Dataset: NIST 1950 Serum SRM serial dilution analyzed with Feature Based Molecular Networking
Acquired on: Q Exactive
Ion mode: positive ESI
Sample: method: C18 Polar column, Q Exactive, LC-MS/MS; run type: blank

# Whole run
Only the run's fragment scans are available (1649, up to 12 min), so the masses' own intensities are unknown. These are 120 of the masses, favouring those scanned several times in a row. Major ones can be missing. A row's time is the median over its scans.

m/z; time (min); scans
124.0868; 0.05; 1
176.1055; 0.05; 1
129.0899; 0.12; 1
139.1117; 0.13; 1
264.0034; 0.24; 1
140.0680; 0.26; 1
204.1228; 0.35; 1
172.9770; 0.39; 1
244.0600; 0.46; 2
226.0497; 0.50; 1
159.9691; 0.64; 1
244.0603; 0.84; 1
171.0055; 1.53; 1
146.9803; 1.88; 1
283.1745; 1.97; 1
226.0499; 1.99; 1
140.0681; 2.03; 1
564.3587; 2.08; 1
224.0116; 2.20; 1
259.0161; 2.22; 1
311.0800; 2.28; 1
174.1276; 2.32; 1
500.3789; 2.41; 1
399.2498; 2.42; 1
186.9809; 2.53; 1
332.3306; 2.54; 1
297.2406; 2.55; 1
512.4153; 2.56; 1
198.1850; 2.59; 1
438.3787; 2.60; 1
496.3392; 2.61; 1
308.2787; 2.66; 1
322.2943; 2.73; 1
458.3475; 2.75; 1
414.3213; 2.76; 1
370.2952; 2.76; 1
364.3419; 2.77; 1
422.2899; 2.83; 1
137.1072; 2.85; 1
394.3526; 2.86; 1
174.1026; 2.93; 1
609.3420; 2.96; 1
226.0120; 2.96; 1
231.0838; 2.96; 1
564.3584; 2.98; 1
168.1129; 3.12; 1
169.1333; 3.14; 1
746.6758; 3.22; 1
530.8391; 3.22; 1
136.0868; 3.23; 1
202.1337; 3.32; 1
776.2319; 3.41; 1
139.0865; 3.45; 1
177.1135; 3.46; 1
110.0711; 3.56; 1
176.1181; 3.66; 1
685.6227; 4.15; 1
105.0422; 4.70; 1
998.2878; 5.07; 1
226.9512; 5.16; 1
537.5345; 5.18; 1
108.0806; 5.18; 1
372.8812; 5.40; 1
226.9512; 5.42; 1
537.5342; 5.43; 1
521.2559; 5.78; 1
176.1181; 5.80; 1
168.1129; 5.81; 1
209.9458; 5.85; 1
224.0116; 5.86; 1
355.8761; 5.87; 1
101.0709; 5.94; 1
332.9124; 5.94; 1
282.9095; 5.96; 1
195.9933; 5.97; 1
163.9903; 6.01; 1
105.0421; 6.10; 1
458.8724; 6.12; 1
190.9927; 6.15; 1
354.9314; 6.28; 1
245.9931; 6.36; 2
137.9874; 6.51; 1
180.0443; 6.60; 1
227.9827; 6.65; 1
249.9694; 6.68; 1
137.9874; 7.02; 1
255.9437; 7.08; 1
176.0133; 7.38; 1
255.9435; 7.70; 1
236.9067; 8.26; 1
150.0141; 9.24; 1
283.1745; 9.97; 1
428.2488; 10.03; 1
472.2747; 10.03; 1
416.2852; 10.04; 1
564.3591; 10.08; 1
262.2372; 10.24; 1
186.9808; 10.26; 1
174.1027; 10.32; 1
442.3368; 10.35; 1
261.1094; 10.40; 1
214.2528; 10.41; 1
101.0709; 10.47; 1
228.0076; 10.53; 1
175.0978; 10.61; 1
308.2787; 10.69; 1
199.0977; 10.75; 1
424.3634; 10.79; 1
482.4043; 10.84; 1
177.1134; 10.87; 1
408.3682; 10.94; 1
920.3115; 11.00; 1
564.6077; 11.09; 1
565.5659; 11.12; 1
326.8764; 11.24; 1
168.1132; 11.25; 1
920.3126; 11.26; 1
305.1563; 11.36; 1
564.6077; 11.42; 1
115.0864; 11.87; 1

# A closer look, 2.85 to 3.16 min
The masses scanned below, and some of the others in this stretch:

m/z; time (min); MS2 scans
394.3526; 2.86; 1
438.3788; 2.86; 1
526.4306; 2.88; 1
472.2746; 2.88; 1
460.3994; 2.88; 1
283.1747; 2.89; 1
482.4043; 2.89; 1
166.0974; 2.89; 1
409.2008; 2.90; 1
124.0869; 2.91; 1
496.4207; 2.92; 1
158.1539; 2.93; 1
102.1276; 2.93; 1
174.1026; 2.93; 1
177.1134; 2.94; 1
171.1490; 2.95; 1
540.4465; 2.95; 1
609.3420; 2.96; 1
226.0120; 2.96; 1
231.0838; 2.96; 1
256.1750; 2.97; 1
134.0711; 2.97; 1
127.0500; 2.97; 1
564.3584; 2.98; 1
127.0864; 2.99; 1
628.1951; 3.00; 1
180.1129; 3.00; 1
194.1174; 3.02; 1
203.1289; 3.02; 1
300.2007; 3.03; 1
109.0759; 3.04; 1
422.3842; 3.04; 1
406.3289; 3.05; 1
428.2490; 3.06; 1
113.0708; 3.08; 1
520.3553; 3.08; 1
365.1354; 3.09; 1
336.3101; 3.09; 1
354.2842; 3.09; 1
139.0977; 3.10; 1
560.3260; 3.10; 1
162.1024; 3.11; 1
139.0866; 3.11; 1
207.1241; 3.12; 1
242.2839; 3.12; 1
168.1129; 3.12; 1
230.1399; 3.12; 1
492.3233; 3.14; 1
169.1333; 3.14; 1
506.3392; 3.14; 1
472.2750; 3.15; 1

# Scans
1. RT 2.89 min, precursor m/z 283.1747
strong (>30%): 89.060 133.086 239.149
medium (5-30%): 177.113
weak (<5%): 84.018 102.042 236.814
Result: The ion is C12H27O7+. May be an in-source fragment.
Fragment ions: 89.060 C4H9O2+; 133.086 C6H13O3+; 177.113 C8H17O4+; 239.149 C10H23O6+ loss of C2H4O

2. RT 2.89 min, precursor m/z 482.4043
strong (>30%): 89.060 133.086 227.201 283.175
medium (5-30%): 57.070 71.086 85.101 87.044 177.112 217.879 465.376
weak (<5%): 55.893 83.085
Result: Ion C25H56NO7+, likely [M+NH4]+ of C25H52O7; structure open.
Fragment ions: 57.070 C4H9+; 71.086 C5H11+; 83.085 C6H11+; 85.101 C6H13+; 87.044 C4H7O2+; 227.201 C14H27O2+; 283.175 C12H27O7+; 465.376 C25H53O7+ loss of NH3

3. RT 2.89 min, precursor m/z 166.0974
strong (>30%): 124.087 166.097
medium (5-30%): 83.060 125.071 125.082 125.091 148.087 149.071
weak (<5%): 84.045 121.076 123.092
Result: The ion is C8H12N3O+.
Fragment ions: 83.060 C4H7N2+ loss of C4H5NO; 123.092 C7H11N2+ loss of HNCO; 124.087 C6H10N3+ loss of C2H2O; 125.071 C6H9N2O+ loss of C2H3N; 148.087 C8H10N3+ loss of H2O; 149.071 C8H9N2O+ loss of NH3; 166.097 C8H12N3O+ precursor

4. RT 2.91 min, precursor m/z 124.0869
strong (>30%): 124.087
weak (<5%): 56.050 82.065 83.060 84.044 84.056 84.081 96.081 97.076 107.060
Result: The ion is C6H10N3+.
Fragment ions: 56.050 C3H6N+ loss of C3H4N2; 82.065 C5H8N+ loss of CH2N2; 83.060 C4H7N2+ loss of C2H3N; 84.056 C3H6N3+ loss of C3H4; 84.081 C5H10N+ loss of CN2; 97.076 C5H9N2+ loss of HCN; 107.060 C6H7N2+ loss of NH3; 124.087 C6H10N3+ precursor

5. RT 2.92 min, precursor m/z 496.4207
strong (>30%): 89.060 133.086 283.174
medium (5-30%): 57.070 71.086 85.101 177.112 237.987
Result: Ion C26H58NO7+, likely [M+NH4]+ of C26H54O7; structure open.
Fragment ions: 57.070 C4H9+; 71.086 C5H11+; 85.101 C6H13+; 283.174 C12H27O7+

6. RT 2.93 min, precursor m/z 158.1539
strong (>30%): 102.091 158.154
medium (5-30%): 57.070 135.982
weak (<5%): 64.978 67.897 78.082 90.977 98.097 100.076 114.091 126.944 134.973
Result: Ion C9H20NO+, likely [M+H]+ of C9H19NO; structure open.
Fragment ions: 57.070 C4H9+; 100.076 C5H10NO+ loss of C4H10; 102.091 C5H12NO+ loss of C4H8; 114.091 C6H12NO+ loss of C3H8; 158.154 C9H20NO+ precursor

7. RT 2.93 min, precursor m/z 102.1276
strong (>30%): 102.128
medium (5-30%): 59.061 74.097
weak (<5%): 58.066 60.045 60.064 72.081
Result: Ion C6H16N+, likely [M+H]+ of C6H15N; structure open.

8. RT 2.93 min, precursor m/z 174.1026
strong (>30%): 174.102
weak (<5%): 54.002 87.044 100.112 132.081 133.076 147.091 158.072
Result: Best ion formula, uncertain: C10H12N3+.
Fragment ions: 132.081 C9H10N+ loss of CH2N2; 133.076 C8H9N2+ loss of C2H3N; 147.091 C9H11N2+ loss of HCN; 158.072 C9H8N3+ loss of CH4; 174.102 C10H12N3+ precursor

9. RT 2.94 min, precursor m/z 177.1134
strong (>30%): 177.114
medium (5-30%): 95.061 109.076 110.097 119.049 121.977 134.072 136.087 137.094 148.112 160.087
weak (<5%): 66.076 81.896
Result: The ion is C9H13N4+.
Fragment ions: 95.061 C5H7N2+ loss of C4H6N2; 109.076 C6H9N2+ loss of C3H4N2; 110.097 C7H12N+ loss of C2HN3; 119.049 C6H5N3+•; 134.072 C7H8N3+ loss of C2H5N; 136.087 C7H10N3+ loss of C2H3N; 137.094 C7H11N3+•; 160.087 C9H10N3+ loss of NH3; 177.114 C9H13N4+ precursor

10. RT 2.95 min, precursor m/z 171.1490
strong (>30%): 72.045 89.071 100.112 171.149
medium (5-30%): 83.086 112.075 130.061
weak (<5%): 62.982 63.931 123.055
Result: Ion C9H19N2O+, likely [M+H]+ of C9H18N2O; structure open.
Fragment ions: 72.045 C3H6NO+ loss of C6H13N; 83.086 C6H11+ loss of C3H8N2O; 89.071 C3H9N2O+ loss of C6H10; 100.112 C6H14N+ loss of C3H5NO; 112.075 C6H10NO+ loss of C3H9N; 171.149 C9H19N2O+ precursor

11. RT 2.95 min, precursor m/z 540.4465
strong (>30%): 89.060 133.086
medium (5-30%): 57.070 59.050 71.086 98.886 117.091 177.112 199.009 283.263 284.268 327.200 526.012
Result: Ion C28H62NO8+, likely [M+NH4]+ of C28H58O8; structure open.
Chance of each structure for C28H58O8 [M+NH4]+: CCCCCCCCCCCCCCOCCOCCOCCOCCOCCOCCOCCO, p=50%; other, p=50%
Fragment ions: 57.070 C4H9+; 59.050 C3H7O+; 71.086 C5H11+; 117.091 C6H13O2+; 283.263 C18H35O2+; 327.200 C14H31O8+

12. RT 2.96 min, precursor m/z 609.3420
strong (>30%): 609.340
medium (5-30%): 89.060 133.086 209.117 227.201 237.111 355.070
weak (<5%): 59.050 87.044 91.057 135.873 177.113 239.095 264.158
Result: No annotation.

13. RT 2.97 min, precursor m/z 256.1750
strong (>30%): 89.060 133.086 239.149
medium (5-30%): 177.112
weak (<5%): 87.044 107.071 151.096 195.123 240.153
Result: [M+NH4]+ of C10H22O6; best candidate, uncertain: pentaethylene glycol, OCCOCCOCCOCCOCCO. Likely class: Organooxygen compounds.
Chance of each structure for C10H22O6 [M+NH4]+: pentaethylene glycol, OCCOCCOCCOCCOCCO, p=61%; other, p=39%
Fragment ions: 89.060 C4H9O2+; 133.086 C6H13O3+; 151.096 C6H15O4+; 177.112 C8H17O4+; 239.149 C10H23O6+ loss of NH3

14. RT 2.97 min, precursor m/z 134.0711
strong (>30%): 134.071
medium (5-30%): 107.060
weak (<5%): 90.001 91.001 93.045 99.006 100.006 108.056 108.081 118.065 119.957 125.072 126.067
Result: Best ion formula, uncertain: C7H8N3+.

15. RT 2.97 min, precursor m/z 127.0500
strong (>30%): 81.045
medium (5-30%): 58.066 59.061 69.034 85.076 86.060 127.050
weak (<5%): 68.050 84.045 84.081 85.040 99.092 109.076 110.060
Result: Ion C5H7N2O2+, likely [M+H]+ of C5H6N2O2; structure open.
Chance of each structure for C5H6N2O2 [M+H]+: 4-imidazoleacetic acid, O=C(O)Cc1cnc[nH]1, p=25%; other, p=75%
Fragment ions: 69.034 C4H5O+ loss of CH2N2O; 81.045 C4H5N2+ loss of CH2O2; 127.050 C5H7N2O2+ precursor

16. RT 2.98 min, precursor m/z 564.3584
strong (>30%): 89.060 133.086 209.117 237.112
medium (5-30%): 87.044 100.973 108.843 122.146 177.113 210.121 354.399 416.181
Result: [M+NH4]+ of C24H50O13, probably dodecaethylene glycol, OCCOCCOCCOCCOCCOCCOCCOCCOCCOCCOCCOCCO.
Chance of each structure for C24H50O13 [M+NH4]+: dodecaethylene glycol, OCCOCCOCCOCCOCCOCCOCCOCCOCCOCCOCCOCCO, p=82%; COC(COCCOCCOCCOCCOCCOCCOCCOCCOCCOCCO)OC, p=4%; OCCOCCOCCOCCOCCOCCCCOCCOCCOCCOCCOCCOO, p=3%; other, p=11%
Fragment ions: 87.044 C4H7O2+; 89.060 C4H9O2+ (*CCOCCO); 133.086 C6H13O3+ (*CCOCCOCCO); 177.113 C8H17O4+ (*CCOCCOCCOCCO); 209.117 C12H17O3+; 237.112 C13H17O4+

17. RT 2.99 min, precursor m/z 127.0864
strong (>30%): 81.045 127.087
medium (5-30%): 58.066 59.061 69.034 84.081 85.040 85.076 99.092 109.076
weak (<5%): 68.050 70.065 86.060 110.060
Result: Ion C6H11N2O+, likely [M+H]+ of C6H10N2O; structure open.
Fragment ions: 58.066 C3H8N+ loss of C3H3NO; 59.061 C2H7N2+ loss of C4H4O; 69.034 C4H5O+ loss of C2H6N2; 81.045 C4H5N2+ loss of C2H6O; 84.081 C5H10N+ loss of HNCO; 85.040 C3H5N2O+ loss of C3H6; 85.076 C4H9N2+ loss of C2H2O; 86.060 C4H8NO+ loss of C2H3N; 99.092 C5H11N2+ loss of CO; 109.076 C6H9N2+ loss of H2O; 127.087 C6H11N2O+ precursor

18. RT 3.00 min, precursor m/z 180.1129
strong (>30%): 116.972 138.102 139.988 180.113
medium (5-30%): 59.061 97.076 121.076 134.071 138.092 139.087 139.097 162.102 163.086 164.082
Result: Ion C9H14N3O+, likely [M+H]+ of C9H13N3O; structure open.
Fragment ions: 59.061 C2H7N2+; 97.076 C5H9N2+ loss of C4H5NO; 121.076 C7H9N2+ loss of C2H5NO; 134.071 C7H8N3+ loss of C2H6O; 138.092 C8H12NO+ loss of CH2N2; 138.102 C7H12N3+ loss of C2H2O; 139.087 C7H11N2O+ loss of C2H3N; 162.102 C9H12N3+ loss of H2O; 163.086 C9H11N2O+ loss of NH3; 164.082 C8H10N3O+ loss of CH4; 180.113 C9H14N3O+ precursor

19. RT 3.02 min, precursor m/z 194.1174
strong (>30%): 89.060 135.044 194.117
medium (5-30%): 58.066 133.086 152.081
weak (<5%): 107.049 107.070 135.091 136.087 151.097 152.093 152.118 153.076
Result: The ion is C11H16NO2+.
Chance of each structure for C11H16NO2 [M]+: (4-carboxyphenyl)methyl-trimethylazanium, C[N+](C)(C)Cc1ccc(C(=O)O)cc1, p=24%; other, p=76%
Fragment ions: 58.066 C3H8N+; 135.044 C8H7O2+ loss of C3H9N; 194.117 C11H16NO2+ precursor

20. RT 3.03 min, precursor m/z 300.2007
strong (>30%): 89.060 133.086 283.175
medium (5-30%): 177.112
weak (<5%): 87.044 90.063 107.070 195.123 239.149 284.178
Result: [M+NH4]+ of C12H26O7; best candidate, uncertain: Hexaethylene glycol, OCCOCCOCCOCCOCCOCCO.
Chance of each structure for C12H26O7 [M+NH4]+: Hexaethylene glycol, OCCOCCOCCOCCOCCOCCO, p=60%; other, p=40%
Fragment ions: 89.060 C4H9O2+; 133.086 C6H13O3+; 283.175 C12H27O7+ loss of NH3

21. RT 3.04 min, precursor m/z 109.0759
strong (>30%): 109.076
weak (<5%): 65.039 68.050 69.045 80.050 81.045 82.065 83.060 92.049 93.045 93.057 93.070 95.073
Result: Best ion formula, uncertain: C6H9N2+. This spectrum alone may not be enough to confirm it.
Fragment ions: 65.039 C5H5+ loss of CH4N2; 68.050 C4H6N+ loss of C2H3N; 69.045 C3H5N2+ loss of C3H4; 80.050 C5H6N+ loss of CH3N; 81.045 C4H5N2+ loss of C2H4; 82.065 C5H8N+ loss of HCN; 83.060 C4H7N2+ loss of C2H2; 92.049 C6H6N+ loss of NH3; 93.045 C5H5N2+ loss of CH4; 93.057 C6H7N+•; 109.076 C6H9N2+ precursor

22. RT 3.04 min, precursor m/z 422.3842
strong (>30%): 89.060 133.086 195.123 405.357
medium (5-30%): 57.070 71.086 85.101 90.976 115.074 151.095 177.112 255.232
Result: Likely 2-[2-[2-(2-pentadecoxyethoxy)ethoxy]ethoxy]ethanol, CCCCCCCCCCCCCCCOCCOCCOCCOCCO or a close isomer (C23H48O5, [M+NH4]+). Likely class: Organooxygen compounds.
Fragment ions: 57.070 C4H9+; 71.086 C5H11+; 85.101 C6H13+; 195.123 C8H19O5+; 405.357 C23H49O5+ loss of NH3

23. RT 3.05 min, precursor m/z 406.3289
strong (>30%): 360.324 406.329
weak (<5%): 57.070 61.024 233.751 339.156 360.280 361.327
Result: Neutral losses: CH2O2 to 360.324. Tentative formulas, best first: C25H44NO3+ 0.59. If right, neutral C25H43NO3, [M+H]+.

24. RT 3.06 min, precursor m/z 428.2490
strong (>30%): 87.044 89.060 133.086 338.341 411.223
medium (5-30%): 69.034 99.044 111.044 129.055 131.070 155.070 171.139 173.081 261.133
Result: Ion C18H38NO10+, likely [M+NH4]+ of C18H34O10; structure open.
Fragment ions: 69.034 C4H5O+; 87.044 C4H7O2+; 89.060 C4H9O2+; 99.044 C5H7O2+; 111.044 C6H7O2+; 129.055 C6H9O3+; 131.070 C6H11O3+; 133.086 C6H13O3+; 155.070 C8H11O3+; 171.139 C10H19O2+; 173.081 C8H13O4+; 411.223 C18H35O10+ loss of NH3

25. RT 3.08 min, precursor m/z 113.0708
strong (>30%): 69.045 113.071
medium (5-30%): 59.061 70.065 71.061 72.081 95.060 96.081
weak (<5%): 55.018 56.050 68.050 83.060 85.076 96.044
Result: Ion C5H9N2O+, likely [M+H]+ of C5H8N2O; structure open.
Chance of each structure for C5H8N2O [M+H]+: OCCn1ccnc1, p=14%; other, p=86%
Fragment ions: 55.018 C3H3O+ loss of C2H6N2; 56.050 C3H6N+ loss of C2H3NO; 59.061 C2H7N2+ loss of C3H2O; 68.050 C4H6N+ loss of CH3NO; 69.045 C3H5N2+ loss of C2H4O; 70.065 C4H8N+ loss of HNCO; 71.061 C3H7N2+ loss of C2H2O; 83.060 C4H7N2+ loss of CH2O; 85.076 C4H9N2+ loss of CO; 95.060 C5H7N2+ loss of H2O; 96.044 C5H6NO+ loss of NH3; 113.071 C5H9N2O+ precursor

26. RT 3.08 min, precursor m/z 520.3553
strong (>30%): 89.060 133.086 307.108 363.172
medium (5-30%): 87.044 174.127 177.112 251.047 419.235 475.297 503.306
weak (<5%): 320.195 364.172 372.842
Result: Best ion formula, uncertain: C30H51NO4P+.

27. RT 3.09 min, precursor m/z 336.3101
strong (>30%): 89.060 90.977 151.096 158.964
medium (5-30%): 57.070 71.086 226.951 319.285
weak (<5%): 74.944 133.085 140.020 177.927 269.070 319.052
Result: Best ion formula, uncertain: C18H42NO4+. This spectrum alone may not be enough to confirm it. Some main peaks are unassigned, so the spectrum may be mixed.

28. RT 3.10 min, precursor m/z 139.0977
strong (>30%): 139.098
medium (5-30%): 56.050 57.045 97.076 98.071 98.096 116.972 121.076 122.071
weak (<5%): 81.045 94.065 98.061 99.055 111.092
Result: The ion is C6H11N4+.
Fragment ions: 56.050 C3H6N+ loss of C3H5N3; 57.045 C2H5N2+ loss of C4H6N2; 81.045 C4H5N2+ loss of C2H6N2; 97.076 C5H9N2+ loss of CH2N2; 98.071 C4H8N3+ loss of C2H3N; 122.071 C6H8N3+ loss of NH3; 139.098 C6H11N4+ precursor

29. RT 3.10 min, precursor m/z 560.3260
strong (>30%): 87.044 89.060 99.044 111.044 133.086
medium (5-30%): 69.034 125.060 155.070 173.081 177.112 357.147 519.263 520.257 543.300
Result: Ion C24H50NO13+, likely [M+NH4]+ of C24H46O13; structure open.
Fragment ions: 69.034 C4H5O+; 87.044 C4H7O2+; 89.060 C4H9O2+; 99.044 C5H7O2+; 111.044 C6H7O2+; 125.060 C7H9O2+; 133.086 C6H13O3+; 155.070 C8H11O3+; 173.081 C8H13O4+; 177.112 C8H17O4+; 543.300 C24H47O13+ loss of NH3

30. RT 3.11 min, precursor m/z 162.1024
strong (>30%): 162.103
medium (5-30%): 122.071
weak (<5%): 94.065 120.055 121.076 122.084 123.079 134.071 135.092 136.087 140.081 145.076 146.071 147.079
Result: The ion is C9H12N3+.
Fragment ions: 94.065 C6H8N+ loss of C3H4N2; 120.055 C6H6N3+ loss of C3H6; 121.076 C7H9N2+ loss of C2H3N; 122.071 C6H8N3+ loss of C3H4; 122.084 C7H10N2+•; 134.071 C7H8N3+ loss of C2H4; 135.092 C8H11N2+ loss of HCN; 136.087 C7H10N3+ loss of C2H2; 145.076 C9H9N2+ loss of NH3; 146.071 C8H8N3+ loss of CH4; 147.079 C8H9N3+•; 162.103 C9H12N3+ precursor

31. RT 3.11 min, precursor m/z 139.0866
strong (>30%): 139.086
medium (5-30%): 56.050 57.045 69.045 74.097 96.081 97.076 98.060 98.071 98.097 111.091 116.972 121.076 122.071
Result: Best ion formula, uncertain: C7H11N2O+.
Fragment ions: 56.050 C3H6N+ loss of C4H5NO; 57.045 C2H5N2+ loss of C5H6O; 69.045 C3H5N2+ loss of C4H6O; 96.081 C6H10N+ loss of HNCO; 97.076 C5H9N2+ loss of C2H2O; 98.060 C5H8NO+ loss of C2H3N; 111.091 C6H11N2+ loss of CO; 121.076 C7H9N2+ loss of H2O; 139.086 C7H11N2O+ precursor

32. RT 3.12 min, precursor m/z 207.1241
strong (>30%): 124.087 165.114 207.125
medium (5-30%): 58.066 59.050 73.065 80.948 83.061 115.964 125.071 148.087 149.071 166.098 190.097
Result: The ion is C10H15N4O+.
Fragment ions: 58.066 C3H8N+; 59.050 C3H7O+; 73.065 C4H9O+; 83.061 C4H7N2+; 124.087 C6H10N3+ loss of C4H5NO; 125.071 C6H9N2O+ loss of C4H6N2; 148.087 C8H10N3+ loss of C2H5NO; 149.071 C8H9N2O+ loss of C2H6N2; 165.114 C8H13N4+ loss of C2H2O; 166.098 C8H12N3O+ loss of C2H3N; 190.097 C10H12N3O+ loss of NH3; 207.125 C10H15N4O+ precursor

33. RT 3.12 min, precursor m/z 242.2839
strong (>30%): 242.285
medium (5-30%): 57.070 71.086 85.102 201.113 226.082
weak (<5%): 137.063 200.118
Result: The ion is C16H36N+.
Fragment ions: 57.070 C4H9+; 71.086 C5H11+; 85.102 C6H13+; 242.285 C16H36N+ precursor

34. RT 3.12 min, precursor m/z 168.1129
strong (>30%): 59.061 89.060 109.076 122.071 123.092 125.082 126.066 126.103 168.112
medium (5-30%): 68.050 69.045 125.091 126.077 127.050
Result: The ion is C8H14N3O+.
Fragment ions: 59.061 C2H7N2+; 68.050 C4H6N+; 69.045 C3H5N2+ loss of C5H9NO; 109.076 C6H9N2+ loss of C2H5NO; 122.071 C6H8N3+ loss of C2H6O; 123.092 C7H11N2+ loss of CH3NO; 126.066 C5H8N3O+ loss of C3H6; 126.103 C6H12N3+ loss of C2H2O; 168.112 C8H14N3O+ precursor

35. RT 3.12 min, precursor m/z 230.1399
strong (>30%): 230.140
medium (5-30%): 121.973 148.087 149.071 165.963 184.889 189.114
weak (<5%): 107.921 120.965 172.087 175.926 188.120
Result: The ion is C12H16N5+. Another ion of the same compound would help confirm this.

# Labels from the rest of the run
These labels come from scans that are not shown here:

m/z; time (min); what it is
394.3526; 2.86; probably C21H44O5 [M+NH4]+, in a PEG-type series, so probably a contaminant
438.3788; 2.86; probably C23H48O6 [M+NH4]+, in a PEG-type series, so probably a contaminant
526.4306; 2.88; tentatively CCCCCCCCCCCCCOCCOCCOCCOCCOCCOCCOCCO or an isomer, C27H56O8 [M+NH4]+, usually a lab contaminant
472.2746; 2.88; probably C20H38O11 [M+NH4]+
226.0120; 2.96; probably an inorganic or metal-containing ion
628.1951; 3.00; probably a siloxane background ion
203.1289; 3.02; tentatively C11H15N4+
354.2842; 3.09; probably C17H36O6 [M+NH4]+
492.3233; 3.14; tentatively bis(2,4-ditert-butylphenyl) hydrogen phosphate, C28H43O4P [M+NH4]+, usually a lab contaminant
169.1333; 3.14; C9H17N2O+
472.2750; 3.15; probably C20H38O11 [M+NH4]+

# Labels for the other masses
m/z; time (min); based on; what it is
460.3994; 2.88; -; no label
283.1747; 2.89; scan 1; C12H27O7+
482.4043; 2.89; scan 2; probably C25H52O7 [M+NH4]+, in a PEG-type series, so probably a contaminant
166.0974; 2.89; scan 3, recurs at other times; C8H12N3O+ (perhaps background, or a peak's tail)
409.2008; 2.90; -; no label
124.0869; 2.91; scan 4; C6H10N3+
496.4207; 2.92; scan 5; probably C26H54O7 [M+NH4]+, in a PEG-type series, so probably a contaminant
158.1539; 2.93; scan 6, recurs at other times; probably C9H19NO [M+H]+ (perhaps background, or a peak's tail)
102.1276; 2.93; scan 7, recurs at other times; probably C6H15N [M+H]+ (perhaps background, or a peak's tail)
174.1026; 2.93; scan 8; tentatively C10H12N3+
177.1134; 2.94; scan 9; C9H13N4+
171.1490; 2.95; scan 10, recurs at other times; probably C9H18N2O [M+H]+ (perhaps background, or a peak's tail)
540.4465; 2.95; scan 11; probably C28H58O8 [M+NH4]+, in a PEG-type series, so probably a contaminant
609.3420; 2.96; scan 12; no label
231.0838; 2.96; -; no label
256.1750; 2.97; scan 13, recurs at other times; tentatively pentaethylene glycol, C10H22O6 [M+NH4]+, usually a lab contaminant (perhaps background, or a peak's tail)
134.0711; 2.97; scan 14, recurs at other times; tentatively C7H8N3+ (perhaps background, or a peak's tail)
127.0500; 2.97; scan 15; probably C5H6N2O2 [M+H]+
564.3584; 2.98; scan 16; likely dodecaethylene glycol, C24H50O13 [M+NH4]+, usually a lab contaminant
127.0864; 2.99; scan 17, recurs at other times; probably C6H10N2O [M+H]+ (perhaps background, or a peak's tail)
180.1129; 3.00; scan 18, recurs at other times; probably C9H13N3O [M+H]+ (perhaps background, or a peak's tail)
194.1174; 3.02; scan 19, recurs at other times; C11H16NO2+ (perhaps background, or a peak's tail)
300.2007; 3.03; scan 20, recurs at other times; tentatively Hexaethylene glycol, C12H26O7 [M+NH4]+, usually a lab contaminant (perhaps background, or a peak's tail)
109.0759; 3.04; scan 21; tentatively C6H9N2+
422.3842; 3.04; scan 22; likely 2-[2-[2-(2-pentadecoxyethoxy)ethoxy]ethoxy]ethanol or an isomer, C23H48O5 [M+NH4]+, usually a lab contaminant
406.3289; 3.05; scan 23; no label
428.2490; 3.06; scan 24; probably C18H34O10 [M+NH4]+
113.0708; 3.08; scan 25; probably C5H8N2O [M+H]+
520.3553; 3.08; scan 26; tentatively C30H51NO4P+
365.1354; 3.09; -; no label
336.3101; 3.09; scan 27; tentatively C18H42NO4+ (the spectrum may be mixed)
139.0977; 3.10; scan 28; C6H11N4+
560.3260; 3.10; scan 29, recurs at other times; probably C24H46O13 [M+NH4]+ (perhaps background, or a peak's tail)
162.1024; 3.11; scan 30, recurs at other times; C9H12N3+ (perhaps background, or a peak's tail)
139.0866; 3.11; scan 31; tentatively C7H11N2O+
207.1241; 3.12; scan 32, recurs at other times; C10H15N4O+ (perhaps background, or a peak's tail)
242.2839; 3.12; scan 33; C16H36N+
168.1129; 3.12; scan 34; C8H14N3O+
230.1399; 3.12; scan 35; probably C12H16N5+
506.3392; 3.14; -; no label